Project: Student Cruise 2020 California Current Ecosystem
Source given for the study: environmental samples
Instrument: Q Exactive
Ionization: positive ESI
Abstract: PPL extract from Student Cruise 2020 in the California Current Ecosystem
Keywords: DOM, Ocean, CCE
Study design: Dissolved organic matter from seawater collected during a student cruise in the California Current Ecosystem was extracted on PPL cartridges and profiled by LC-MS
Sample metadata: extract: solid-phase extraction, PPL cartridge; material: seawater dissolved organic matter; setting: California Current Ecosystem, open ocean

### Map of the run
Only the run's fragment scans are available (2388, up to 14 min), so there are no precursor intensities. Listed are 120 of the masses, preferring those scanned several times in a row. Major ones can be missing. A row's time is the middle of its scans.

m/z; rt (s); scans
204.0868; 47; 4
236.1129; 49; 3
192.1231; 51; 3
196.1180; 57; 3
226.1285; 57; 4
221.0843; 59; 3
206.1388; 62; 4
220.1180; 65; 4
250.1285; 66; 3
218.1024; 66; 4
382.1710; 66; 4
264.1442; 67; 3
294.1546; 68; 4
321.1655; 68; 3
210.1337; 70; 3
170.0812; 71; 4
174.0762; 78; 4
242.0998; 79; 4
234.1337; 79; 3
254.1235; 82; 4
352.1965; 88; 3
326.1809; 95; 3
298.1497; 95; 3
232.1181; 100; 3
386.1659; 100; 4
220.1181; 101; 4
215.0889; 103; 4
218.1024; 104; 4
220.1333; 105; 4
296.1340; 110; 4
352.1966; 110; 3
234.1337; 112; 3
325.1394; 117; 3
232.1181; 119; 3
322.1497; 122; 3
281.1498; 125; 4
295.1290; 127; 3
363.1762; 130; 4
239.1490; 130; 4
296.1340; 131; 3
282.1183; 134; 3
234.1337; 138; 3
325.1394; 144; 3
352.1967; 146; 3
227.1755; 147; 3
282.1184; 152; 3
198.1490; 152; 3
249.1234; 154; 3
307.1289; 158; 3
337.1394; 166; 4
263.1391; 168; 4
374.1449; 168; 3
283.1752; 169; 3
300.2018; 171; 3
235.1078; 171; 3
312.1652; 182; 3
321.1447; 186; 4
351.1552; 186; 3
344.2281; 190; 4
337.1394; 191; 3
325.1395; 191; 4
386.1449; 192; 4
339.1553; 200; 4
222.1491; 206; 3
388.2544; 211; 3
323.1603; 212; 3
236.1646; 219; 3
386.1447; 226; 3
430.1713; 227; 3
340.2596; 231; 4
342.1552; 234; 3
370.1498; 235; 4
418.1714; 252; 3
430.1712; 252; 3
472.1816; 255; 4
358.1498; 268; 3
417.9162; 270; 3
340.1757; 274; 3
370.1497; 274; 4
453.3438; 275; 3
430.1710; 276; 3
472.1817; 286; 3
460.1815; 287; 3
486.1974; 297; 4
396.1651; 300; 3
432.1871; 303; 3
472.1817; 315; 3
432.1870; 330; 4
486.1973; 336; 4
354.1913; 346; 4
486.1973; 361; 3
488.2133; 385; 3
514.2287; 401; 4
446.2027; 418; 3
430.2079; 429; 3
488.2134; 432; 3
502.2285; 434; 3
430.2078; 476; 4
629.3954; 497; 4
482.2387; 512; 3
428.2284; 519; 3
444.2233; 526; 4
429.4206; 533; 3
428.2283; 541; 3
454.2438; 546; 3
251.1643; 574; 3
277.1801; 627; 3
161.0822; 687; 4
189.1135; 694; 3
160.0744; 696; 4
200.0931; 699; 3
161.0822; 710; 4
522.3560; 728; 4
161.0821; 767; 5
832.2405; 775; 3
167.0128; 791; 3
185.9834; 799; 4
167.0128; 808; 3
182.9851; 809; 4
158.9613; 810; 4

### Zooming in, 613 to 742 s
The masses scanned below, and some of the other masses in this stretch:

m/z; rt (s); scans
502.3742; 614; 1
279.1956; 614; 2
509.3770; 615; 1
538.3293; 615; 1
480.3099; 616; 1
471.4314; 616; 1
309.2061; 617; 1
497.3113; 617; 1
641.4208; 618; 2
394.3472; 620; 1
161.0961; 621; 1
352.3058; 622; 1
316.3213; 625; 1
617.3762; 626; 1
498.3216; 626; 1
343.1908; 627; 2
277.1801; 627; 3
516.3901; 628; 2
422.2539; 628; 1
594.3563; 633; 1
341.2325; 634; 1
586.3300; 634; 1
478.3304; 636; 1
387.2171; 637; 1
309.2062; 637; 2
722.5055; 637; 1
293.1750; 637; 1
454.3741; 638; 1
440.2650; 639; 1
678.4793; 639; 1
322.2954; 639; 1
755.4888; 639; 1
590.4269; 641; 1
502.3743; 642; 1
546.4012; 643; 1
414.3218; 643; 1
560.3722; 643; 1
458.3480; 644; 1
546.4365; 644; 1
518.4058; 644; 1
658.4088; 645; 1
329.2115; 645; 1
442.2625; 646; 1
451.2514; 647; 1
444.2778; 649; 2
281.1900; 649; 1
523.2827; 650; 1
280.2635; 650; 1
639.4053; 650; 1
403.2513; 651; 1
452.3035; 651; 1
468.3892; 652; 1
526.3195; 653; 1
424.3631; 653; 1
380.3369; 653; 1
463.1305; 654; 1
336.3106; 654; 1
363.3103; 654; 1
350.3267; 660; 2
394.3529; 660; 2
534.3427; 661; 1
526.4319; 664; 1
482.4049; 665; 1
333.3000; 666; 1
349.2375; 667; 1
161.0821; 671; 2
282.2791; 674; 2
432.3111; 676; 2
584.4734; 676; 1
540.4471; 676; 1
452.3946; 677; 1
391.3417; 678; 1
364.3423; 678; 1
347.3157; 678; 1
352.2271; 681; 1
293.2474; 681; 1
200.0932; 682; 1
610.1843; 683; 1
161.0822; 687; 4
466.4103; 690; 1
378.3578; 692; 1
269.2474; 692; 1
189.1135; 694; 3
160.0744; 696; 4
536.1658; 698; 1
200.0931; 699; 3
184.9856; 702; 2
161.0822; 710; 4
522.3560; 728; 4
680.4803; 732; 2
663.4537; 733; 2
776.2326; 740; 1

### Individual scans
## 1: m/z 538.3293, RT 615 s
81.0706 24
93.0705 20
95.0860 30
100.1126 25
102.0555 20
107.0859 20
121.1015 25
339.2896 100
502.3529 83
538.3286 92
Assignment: Low-mass fragments fit 121.1015 C9H13+, 107.0859 C8H11+, 102.0555 C4H8NO2+, 100.1126 C6H14N+, 95.0860 C7H11+, 93.0705 C7H9+, 81.0706 C6H9+. No confident formula. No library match.

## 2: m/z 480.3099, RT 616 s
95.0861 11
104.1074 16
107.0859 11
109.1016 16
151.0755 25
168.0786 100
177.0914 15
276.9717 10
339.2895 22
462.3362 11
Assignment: Best ion formula, uncertain: C23H47NO7P+. Confidence 0.53.
Assigned peaks:
177.0914 C11H13O2+
168.0786 C5H15NO3P+
151.0755 C9H11O2+
109.1016 C8H13+
107.0859 C8H11+
104.1074 C5H14NO+
95.0861 C7H11+

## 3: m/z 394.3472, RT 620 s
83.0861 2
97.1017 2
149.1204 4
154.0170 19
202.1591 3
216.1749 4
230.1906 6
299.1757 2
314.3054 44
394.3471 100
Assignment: Low-mass fragments fit 97.1017 C7H13+, 83.0861 C6H11+. No confident formula. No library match.

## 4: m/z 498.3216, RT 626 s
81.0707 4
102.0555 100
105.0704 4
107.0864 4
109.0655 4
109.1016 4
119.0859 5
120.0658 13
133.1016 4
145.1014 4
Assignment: Candidate ion formulas, none certain: C30H44NO5+, score 0.83. Under C30H44NO5+: fragment formulas: 145.1014 C11H13+, 120.0658 C4H10NO3+, 119.0859 C9H11+, 109.1016 C8H13+, 107.0864 C8H11+, 102.0555 C4H8NO2+, 81.0707 C6H9+. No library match.

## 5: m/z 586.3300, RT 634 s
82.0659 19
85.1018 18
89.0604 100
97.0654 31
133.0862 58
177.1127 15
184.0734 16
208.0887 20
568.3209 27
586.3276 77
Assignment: Mass differences fit H2O to 568.3209. Low-mass fragments fit 133.0862 C6H13O3+, 97.0654 C6H9O+, 89.0604 C4H9O2+, 85.1018 C6H13+, 82.0659 C5H8N+. Possible markers: 133.0862 (polyethylene glycol unit), 89.0604 (polyethylene glycol unit). No confident formula. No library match.

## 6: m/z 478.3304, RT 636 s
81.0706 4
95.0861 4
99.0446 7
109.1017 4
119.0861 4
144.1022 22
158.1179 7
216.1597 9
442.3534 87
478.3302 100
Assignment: Low-mass fragments fit 158.1179 C8H16NO2+, 144.1022 C7H14NO2+, 99.0446 C5H7O2+, 95.0861 C7H11+. No confident formula. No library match.

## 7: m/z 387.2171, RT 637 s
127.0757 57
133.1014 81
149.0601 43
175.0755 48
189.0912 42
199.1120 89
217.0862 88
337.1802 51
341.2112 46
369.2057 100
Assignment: Composition C23H31O5+; not identified further. Confidence 1.00.
Assigned peaks:
337.1802 C22H25O3+
217.0862 C13H13O3+
199.1120 C14H15O+
189.0912 C12H13O2+
175.0755 C11H11O2+
149.0601 C9H9O2+
133.1014 C10H13+
127.0757 C7H11O2+

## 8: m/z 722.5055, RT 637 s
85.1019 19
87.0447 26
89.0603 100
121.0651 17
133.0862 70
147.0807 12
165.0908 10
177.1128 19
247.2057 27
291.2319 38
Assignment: [M+NH4]+ of C37H68O12; a weak lead is CCCCCCCCCc1ccc(OCCOCCOCCOCCOCCOCCOCCOCCOCCOCCOCCO)cc1 or something close to it. Confidence 0.52.
Assigned peaks:
247.2057 C17H27O+
177.1128 C8H17O4+
165.0908 C10H13O2+
147.0807 C10H11O+
133.0862 C6H13O3+
121.0651 C8H9O+
89.0603 C4H9O2+
87.0447 C4H7O2+
85.1019 C6H13+
Chance of each structure for C37H68O12 [M+NH4]+:
CCCCCCCCCc1ccc(OCCOCCOCCOCCOCCOCCOCCOCCOCCOCCOCCO)cc1 (0.37)
CCCCCCC(C)(C)c1ccc(OCCOCCOCCOCCOCCOCCOCCOCCOCCOCCOCCO)cc1 (0.11)
CCC(C)CCC(CC)c1ccc(OCCOCCOCCOCCOCCOCCOCCOCCOCCOCCOCCO)cc1 (0.06)
not listed (0.46)

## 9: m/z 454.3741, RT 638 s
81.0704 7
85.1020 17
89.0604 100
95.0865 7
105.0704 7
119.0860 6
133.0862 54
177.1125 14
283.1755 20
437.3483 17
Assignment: [M+NH4]+ of C23H48O7; a weak lead is CCCCCCCCCCCOCCOCCOCCOCCOCCOCCO or something close to it. Confidence 0.62.
Assigned peaks:
437.3483 C23H49O7+ (NH3 lost)
283.1755 C12H27O7+
177.1125 C8H17O4+
133.0862 C6H13O3+
119.0860 C9H11+
105.0704 C8H9+
95.0865 C7H11+
89.0604 C4H9O2+
85.1020 C6H13+
81.0704 C6H9+

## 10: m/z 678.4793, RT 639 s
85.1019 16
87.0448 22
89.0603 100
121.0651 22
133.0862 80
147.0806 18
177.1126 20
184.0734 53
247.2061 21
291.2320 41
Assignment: Low-mass fragments fit 147.0806 C10H11O+, 133.0862 C6H13O3+, 121.0651 C8H9O+, 89.0603 C4H9O2+, 87.0448 C4H7O2+, 85.1019 C6H13+. Possible markers: 133.0862 (polyethylene glycol unit), 89.0603 (polyethylene glycol unit). No confident formula. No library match.

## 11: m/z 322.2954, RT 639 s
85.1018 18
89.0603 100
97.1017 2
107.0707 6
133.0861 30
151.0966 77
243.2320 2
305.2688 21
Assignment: [M+NH4]+ of C17H36O4; a weak lead is 2-[2-(2-undecoxyethoxy)ethoxy]ethanol, CCCCCCCCCCCOCCOCCOCCO or something close to it. Confidence 0.69. Likely class: Organooxygen compounds.
Assigned peaks:
151.0966 C6H15O4+
107.0707 C4H11O3+
85.1018 C6H13+

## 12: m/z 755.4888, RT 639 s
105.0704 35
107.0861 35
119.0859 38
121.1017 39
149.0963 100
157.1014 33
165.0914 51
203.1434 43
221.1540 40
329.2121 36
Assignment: Candidate ion formulas, none certain: C48H67O7+, score 0.68. If right, neutral C48H66O7, [M+H]+. Under C48H67O7+: assigned ions: 329.2121 C21H29O3+, 221.1540 C14H21O2+, 203.1434 C14H19O+, 165.0914 C10H13O2+, 157.1014 C12H13+, 149.0963 C10H13O+, 121.1017 C9H13+, 119.0859 C9H11+, 107.0861 C8H11+, 105.0704 C8H9+. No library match.

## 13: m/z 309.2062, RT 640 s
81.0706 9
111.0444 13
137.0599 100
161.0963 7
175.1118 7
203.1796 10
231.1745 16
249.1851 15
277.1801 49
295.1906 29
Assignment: C18H29O4+; most likely C18H28O4 as [M+H]+. No structure assigned. Confidence 0.80.
Assigned peaks:
295.1906 C17H27O4+ (CH2 lost)
277.1801 C17H25O3+ (CH4O lost)
249.1851 C16H25O2+ (C2H4O2 lost)
231.1745 C16H23O+ (C2H6O3 lost)
203.1796 C15H23+
175.1118 C12H15O+
161.0963 C11H13O+
137.0599 C8H9O2+
111.0444 C6H7O2+
81.0706 C6H9+

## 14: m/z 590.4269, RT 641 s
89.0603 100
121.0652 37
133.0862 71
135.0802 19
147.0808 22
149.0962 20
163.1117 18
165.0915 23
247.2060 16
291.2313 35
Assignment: [M+NH4]+ of C31H56O9; a weak lead is CCCCCCCCCc1ccc(OCCOCCOCCOCCOCCOCCOCCOCCO)cc1 or something close to it. Confidence 0.52. Likely class: Phenol ethers.
Assigned peaks:
247.2060 C17H27O+
165.0915 C10H13O2+
163.1117 C11H15O+
149.0962 C10H13O+
147.0808 C10H11O+
135.0802 C9H11O+
121.0652 C8H9O+
Chance of each structure for C31H56O9 [M+NH4]+:
CCCCCCCCCc1ccc(OCCOCCOCCOCCOCCOCCOCCOCCO)cc1 (0.30)
CCCCCCC(C)(C)c1ccc(OCCOCCOCCOCCOCCOCCOCCOCCO)cc1 (0.20)
not listed (0.50)

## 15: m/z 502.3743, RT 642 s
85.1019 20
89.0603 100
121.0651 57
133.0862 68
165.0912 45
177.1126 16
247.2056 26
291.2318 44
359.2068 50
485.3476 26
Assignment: C27H52NO7+; most likely C27H48O7 as [M+NH4]+. No structure assigned. Confidence 0.99.
Assigned peaks:
485.3476 C27H49O7+ (NH3 lost)
359.2068 C18H31O7+
165.0912 C10H13O2+
121.0651 C8H9O+
85.1019 C6H13+
Chance of each structure for C27H48O7 [M+NH4]+:
CCCCCCC(C)(C)c1ccc(OCCOCCOCCOCCOCCOCCO)cc1 (0.21)
CCCCCCCCCc1ccc(OCCOCCOCCOCCOCCOCCO)cc1 (0.14)
not listed (0.65)

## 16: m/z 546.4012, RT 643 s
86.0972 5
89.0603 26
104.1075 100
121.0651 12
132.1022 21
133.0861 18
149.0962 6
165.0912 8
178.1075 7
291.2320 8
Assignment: Best ion formula, uncertain: C29H56NO8+. Confidence 0.78.
Assigned peaks:
291.2320 C19H31O2+
178.1075 C7H16NO4+
165.0912 C10H13O2+
149.0962 C10H13O+
121.0651 C8H9O+

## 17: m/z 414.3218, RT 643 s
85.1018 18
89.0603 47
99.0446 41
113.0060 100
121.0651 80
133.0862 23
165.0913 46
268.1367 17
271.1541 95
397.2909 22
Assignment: C23H44NO5+; most likely C23H40O5 as [M+NH4]+. No structure assigned. Confidence 0.99.
Assigned peaks:
271.1541 C14H23O5+
165.0913 C10H13O2+
121.0651 C8H9O+
99.0446 C5H7O2+
85.1018 C6H13+

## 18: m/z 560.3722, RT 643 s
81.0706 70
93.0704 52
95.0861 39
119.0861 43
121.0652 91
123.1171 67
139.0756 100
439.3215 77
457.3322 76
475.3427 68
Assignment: Low-mass fragments fit 123.1171 C9H15+, 121.0652 C8H9O+, 119.0861 C9H11+, 95.0861 C7H11+, 93.0704 C7H9+, 81.0706 C6H9+. Candidate ion formulas, none certain: C29H55NO7P+, score 0.29. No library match.

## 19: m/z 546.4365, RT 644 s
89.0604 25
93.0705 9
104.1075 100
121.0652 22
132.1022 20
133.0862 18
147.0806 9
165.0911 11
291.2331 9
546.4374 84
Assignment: Best ion formula, uncertain: C30H60NO7+. This spectrum alone may not be enough to confirm it. Confidence 0.73.
Assigned peaks:
546.4374 C30H60NO7+ (precursor)
291.2331 C19H31O2+
165.0911 C10H13O2+
147.0806 C10H11O+
121.0652 C8H9O+
93.0705 C7H9+

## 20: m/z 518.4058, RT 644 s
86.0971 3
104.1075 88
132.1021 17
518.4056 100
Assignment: [M+H]+ of C28H55NO7; a weak lead is LDGCC 18:0, CCCCCCCCCCCCCCCCCC(=O)OCC(O)COC(OCC[N+](C)(C)C)C(=O)[O-] or something close to it. Confidence 0.61.
Assigned peaks:
518.4056 C28H56NO7+ (precursor)
132.1021 C6H14NO2+
104.1075 C5H14NO+

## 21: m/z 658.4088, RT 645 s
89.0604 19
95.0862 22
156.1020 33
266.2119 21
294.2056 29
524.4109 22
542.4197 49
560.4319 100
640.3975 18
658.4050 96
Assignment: Candidate ion formulas, none certain: C34H61NO9P+, score 0.84. If right, neutral C34H60NO9P, [M+H]+. Under C34H61NO9P+: peaks explained: 560.4319 C34H58NO5+, 266.2119 C16H28NO2+, 156.1020 C8H14NO2+, 95.0862 C7H11+. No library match.

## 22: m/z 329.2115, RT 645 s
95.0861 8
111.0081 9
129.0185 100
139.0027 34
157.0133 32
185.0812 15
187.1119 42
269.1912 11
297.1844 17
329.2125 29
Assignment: Composition C21H29O3+; not identified further. Some main peaks are unassigned, so the spectrum may be mixed.

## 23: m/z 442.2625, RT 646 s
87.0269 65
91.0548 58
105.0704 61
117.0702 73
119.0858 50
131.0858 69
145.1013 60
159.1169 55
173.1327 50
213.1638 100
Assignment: C23H40NO5S+; most likely C23H36O5S as [M+NH4]+. No structure assigned. Confidence 0.73.
Assigned peaks:
213.1638 C16H21+
173.1327 C13H17+
159.1169 C12H15+
145.1013 C11H13+
131.0858 C10H11+
119.0858 C9H11+
117.0702 C9H9+
105.0704 C8H9+
91.0548 C7H7+
87.0269 C4H7S+

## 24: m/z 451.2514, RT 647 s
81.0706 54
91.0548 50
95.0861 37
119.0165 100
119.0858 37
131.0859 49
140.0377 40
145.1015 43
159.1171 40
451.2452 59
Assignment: Candidate ion formulas, none certain: C25H39O5S+, score 0.87. If right, neutral C25H38O5S, [M+H]+. Under C25H39O5S+: fragments: 159.1171 C12H15+, 145.1015 C11H13+, 131.0859 C10H11+, 119.0858 C9H11+, 119.0165 C4H7O2S+, 95.0861 C7H11+, 91.0548 C7H7+, 81.0706 C6H9+. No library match.

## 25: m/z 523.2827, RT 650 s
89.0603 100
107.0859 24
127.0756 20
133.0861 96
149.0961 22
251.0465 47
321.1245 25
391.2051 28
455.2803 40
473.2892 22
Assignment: Low-mass fragments fit 133.0861 C6H13O3+, 127.0756 C7H11O2+, 107.0859 C8H11+, 89.0603 C4H9O2+. Possible markers: 133.0861 (polyethylene glycol unit), 89.0603 (polyethylene glycol unit). No confident formula. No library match.

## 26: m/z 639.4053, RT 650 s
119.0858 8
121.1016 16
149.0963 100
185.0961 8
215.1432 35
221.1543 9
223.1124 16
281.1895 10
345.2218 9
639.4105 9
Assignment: Best ion formula, uncertain: C42H55O5+. Confidence 0.58.
Assigned peaks:
639.4105 C42H55O5+ (precursor)
345.2218 C25H29O+
223.1124 C16H15O+
221.1543 C14H21O2+
215.1432 C15H19O+
185.0961 C13H13O+
149.0963 C10H13O+
121.1016 C9H13+
119.0858 C9H11+

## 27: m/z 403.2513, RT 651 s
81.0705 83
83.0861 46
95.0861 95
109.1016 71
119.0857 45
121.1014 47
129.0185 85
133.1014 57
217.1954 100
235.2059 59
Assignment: Best ion formula, uncertain: C21H39O5S+. Another ion of the same compound would help confirm this. Confidence 0.73.
Assigned peaks:
235.2059 C16H27O+
217.1954 C16H25+
133.1014 C10H13+
129.0185 C5H5O4+
121.1014 C9H13+
119.0857 C9H11+
109.1016 C8H13+
95.0861 C7H11+
83.0861 C6H11+
81.0705 C6H9+

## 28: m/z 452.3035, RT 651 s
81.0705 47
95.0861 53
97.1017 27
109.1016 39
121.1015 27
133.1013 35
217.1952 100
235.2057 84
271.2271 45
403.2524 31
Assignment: C22H46NO6S+; most likely C22H42O6S as [M+NH4]+. No structure assigned. Confidence 0.88.
Assigned peaks:
403.2524 C21H39O5S+
271.2271 C16H31O3+
235.2057 C16H27O+
217.1952 C16H25+
133.1013 C10H13+
121.1015 C9H13+
109.1016 C8H13+
97.1017 C7H13+
95.0861 C7H11+
81.0705 C6H9+

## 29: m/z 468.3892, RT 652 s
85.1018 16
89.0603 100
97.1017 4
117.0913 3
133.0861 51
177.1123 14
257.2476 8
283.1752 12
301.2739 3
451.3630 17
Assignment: C24H54NO7+; most likely C24H50O7 as [M+NH4]+. No structure assigned. Confidence 0.82.
Assigned peaks:
257.2476 C16H33O2+
85.1018 C6H13+
Chance of each structure for C24H50O7 [M+NH4]+:
Hexaethylene glycol monododecyl ether, CCCCCCCCCCCCOCCOCCOCCOCCOCCOCCO (0.34)
CCCCCCCCCCC(C)OCCOCCOCCOCCOCCOCCO (in silico) (0.05)
not listed (0.61)

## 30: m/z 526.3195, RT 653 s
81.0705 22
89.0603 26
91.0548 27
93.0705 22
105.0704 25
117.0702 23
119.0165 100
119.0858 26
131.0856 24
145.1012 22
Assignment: Best ion formula, uncertain: C28H48NO6S+. Confidence 0.87.
Assigned peaks:
145.1012 C11H13+
131.0856 C10H11+
119.0858 C9H11+
119.0165 C4H7O2S+
117.0702 C9H9+
105.0704 C8H9+
93.0705 C7H9+
91.0548 C7H7+
81.0705 C6H9+

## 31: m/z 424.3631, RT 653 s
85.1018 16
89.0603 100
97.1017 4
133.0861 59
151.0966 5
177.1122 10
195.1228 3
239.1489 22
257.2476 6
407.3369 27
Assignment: [M+NH4]+ of C22H46O6; a weak lead is Laureth-5, CCCCCCCCCCCCOCCOCCOCCOCCOCCO or something close to it. Confidence 0.67.
Assigned peaks:
239.1489 C10H23O6+
151.0966 C6H15O4+
85.1018 C6H13+

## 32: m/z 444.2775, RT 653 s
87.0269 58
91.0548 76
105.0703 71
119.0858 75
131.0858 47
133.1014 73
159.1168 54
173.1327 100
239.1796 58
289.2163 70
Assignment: Best ion formula, uncertain: C23H42NO5S+. Confidence 0.75.
Assigned peaks:
239.1796 C18H23+
173.1327 C13H17+
159.1168 C12H15+
133.1014 C10H13+
131.0858 C10H11+
119.0858 C9H11+
105.0703 C8H9+
91.0548 C7H7+
87.0269 C4H7S+

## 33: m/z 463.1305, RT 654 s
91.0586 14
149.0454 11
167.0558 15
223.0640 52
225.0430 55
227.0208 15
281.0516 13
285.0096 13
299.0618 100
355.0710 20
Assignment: Low-mass fragments fit 149.0454 C5H9O5+. No confident formula. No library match.

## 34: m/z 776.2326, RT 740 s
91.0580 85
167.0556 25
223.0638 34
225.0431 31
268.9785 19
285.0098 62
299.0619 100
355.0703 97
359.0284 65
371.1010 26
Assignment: Reads as siloxane background ion. Confidence 0.95.

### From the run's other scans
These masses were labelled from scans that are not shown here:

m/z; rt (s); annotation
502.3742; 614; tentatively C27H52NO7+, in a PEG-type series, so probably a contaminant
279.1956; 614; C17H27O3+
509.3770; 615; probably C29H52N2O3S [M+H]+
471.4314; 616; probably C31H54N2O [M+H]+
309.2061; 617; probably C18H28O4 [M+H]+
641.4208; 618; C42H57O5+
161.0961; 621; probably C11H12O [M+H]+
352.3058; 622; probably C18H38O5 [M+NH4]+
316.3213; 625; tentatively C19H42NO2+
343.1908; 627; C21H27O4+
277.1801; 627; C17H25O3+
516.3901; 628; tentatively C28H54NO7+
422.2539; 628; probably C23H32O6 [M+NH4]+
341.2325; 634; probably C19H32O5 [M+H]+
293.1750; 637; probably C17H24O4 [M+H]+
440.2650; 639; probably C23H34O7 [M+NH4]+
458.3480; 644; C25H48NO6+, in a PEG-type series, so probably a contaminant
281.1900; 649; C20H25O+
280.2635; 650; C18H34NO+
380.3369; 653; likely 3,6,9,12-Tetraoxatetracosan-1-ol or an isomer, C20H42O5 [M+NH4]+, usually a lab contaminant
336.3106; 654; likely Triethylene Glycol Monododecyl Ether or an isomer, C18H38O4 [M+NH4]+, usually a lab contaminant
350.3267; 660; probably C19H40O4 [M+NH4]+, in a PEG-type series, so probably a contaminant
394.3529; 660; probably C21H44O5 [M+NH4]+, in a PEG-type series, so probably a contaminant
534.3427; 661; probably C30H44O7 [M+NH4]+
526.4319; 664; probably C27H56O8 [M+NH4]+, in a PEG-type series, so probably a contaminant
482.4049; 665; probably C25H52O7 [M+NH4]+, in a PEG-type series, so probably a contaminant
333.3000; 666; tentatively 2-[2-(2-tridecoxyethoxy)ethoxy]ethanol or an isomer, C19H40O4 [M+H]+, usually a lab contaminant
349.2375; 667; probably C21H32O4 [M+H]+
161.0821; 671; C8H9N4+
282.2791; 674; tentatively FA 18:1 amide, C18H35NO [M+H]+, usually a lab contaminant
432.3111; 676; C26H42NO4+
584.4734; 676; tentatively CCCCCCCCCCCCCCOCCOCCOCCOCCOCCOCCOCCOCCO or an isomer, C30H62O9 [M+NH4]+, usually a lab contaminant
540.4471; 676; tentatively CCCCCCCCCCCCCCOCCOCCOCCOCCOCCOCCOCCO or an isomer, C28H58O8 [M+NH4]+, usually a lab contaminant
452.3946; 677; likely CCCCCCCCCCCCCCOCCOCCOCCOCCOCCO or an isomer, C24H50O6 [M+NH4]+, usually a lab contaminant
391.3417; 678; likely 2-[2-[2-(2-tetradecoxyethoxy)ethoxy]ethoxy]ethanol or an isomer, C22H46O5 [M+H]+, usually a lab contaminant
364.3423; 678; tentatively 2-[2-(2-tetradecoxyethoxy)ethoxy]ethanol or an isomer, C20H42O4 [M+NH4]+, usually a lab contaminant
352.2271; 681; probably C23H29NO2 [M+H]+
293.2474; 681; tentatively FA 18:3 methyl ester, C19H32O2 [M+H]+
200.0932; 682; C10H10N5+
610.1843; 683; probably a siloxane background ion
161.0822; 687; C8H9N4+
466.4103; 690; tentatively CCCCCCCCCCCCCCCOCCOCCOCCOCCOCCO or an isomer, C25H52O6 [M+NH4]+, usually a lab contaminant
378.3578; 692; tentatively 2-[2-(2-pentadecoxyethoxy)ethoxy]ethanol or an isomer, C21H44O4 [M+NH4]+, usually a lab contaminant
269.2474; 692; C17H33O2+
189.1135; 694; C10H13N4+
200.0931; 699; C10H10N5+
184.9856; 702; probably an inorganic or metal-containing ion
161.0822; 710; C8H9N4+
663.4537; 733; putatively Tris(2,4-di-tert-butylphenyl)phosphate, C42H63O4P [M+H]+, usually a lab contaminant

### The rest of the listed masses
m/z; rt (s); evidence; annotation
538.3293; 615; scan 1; unknown
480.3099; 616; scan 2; tentatively C23H47NO7P+
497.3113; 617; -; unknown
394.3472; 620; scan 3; unknown
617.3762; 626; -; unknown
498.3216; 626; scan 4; unknown
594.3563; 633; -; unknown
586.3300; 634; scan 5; unknown
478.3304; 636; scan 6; unknown
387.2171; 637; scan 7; C23H31O5+
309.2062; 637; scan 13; probably C18H28O4 [M+H]+
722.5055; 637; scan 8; tentatively CCCCCCCCCc1ccc(OCCOCCOCCOCCOCCOCCOCCOCCOCCOCCOCCO)cc1 or an isomer, C37H68O12 [M+NH4]+, usually a lab contaminant
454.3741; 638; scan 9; tentatively CCCCCCCCCCCOCCOCCOCCOCCOCCOCCO or an isomer, C23H48O7 [M+NH4]+, usually a lab contaminant
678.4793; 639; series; likely an ethoxylated polymer, in a series with steps of C2H4O
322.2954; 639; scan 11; tentatively 2-[2-(2-undecoxyethoxy)ethoxy]ethanol or an isomer, C17H36O4 [M+NH4]+, usually a lab contaminant
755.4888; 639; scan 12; unknown
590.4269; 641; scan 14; tentatively CCCCCCCCCc1ccc(OCCOCCOCCOCCOCCOCCOCCOCCO)cc1 or an isomer, C31H56O9 [M+NH4]+, usually a lab contaminant
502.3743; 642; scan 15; probably C27H48O7 [M+NH4]+, in a PEG-type series, so probably a contaminant
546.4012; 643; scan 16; tentatively C29H56NO8+, in a PEG-type series, so probably a contaminant
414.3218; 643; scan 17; probably C23H40O5 [M+NH4]+, in a PEG-type series, so probably a contaminant
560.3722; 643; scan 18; unknown
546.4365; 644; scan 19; tentatively C30H60NO7+
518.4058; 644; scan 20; tentatively LDGCC 18:0 or an isomer, C28H55NO7 [M+H]+
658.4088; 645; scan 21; unknown
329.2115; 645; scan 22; probably C21H29O3+ (the spectrum may be mixed)
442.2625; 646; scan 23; probably C23H36O5S [M+NH4]+
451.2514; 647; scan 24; unknown
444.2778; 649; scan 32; tentatively C23H42NO5S+
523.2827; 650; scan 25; unknown
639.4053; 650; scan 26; tentatively C42H55O5+
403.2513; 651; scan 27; tentatively C21H39O5S+
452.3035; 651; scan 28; probably C22H42O6S [M+NH4]+
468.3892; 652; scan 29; probably C24H50O7 [M+NH4]+
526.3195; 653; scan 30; tentatively C28H48NO6S+
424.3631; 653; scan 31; tentatively Laureth-5 or an isomer, C22H46O6 [M+NH4]+, usually a lab contaminant
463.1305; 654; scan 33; unknown
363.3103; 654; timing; probably [M+H]+ of the molecule that gives 380.3369 (likely 3,6,9,12-Tetraoxatetracosan-1-ol or an isomer), usually a lab contaminant
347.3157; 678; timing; probably [M+H]+ of the molecule that gives 364.3423 (tentatively 2-[2-(2-tetradecoxyethoxy)ethoxy]ethanol or an isomer), usually a lab contaminant
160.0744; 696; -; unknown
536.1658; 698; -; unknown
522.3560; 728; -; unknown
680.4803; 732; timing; probably [M+NH4]+ of the molecule that gives 663.4537 (putatively Tris(2,4-di-tert-butylphenyl)phosphate), usually a lab contaminant
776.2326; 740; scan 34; probably a siloxane background ion

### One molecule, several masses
- At 653 s, 2 masses probably come from one molecule, likely 3,6,9,12-Tetraoxatetracosan-1-ol or an isomer (C20H42O5), usually a lab contaminant: 380.3369 [M+NH4]+ and 363.3103 [M+H]+.
- At 678 s, 2 masses probably come from one molecule, tentatively 2-[2-(2-tetradecoxyethoxy)ethoxy]ethanol or an isomer (C20H42O4), usually a lab contaminant: 364.3423 [M+NH4]+ and 347.3157 [M+H]+.
- At 733 s, 2 masses probably come from one molecule, putatively Tris(2,4-di-tert-butylphenyl)phosphate (C42H63O4P), usually a lab contaminant: 663.4537 [M+H]+ and 680.4803 [M+NH4]+.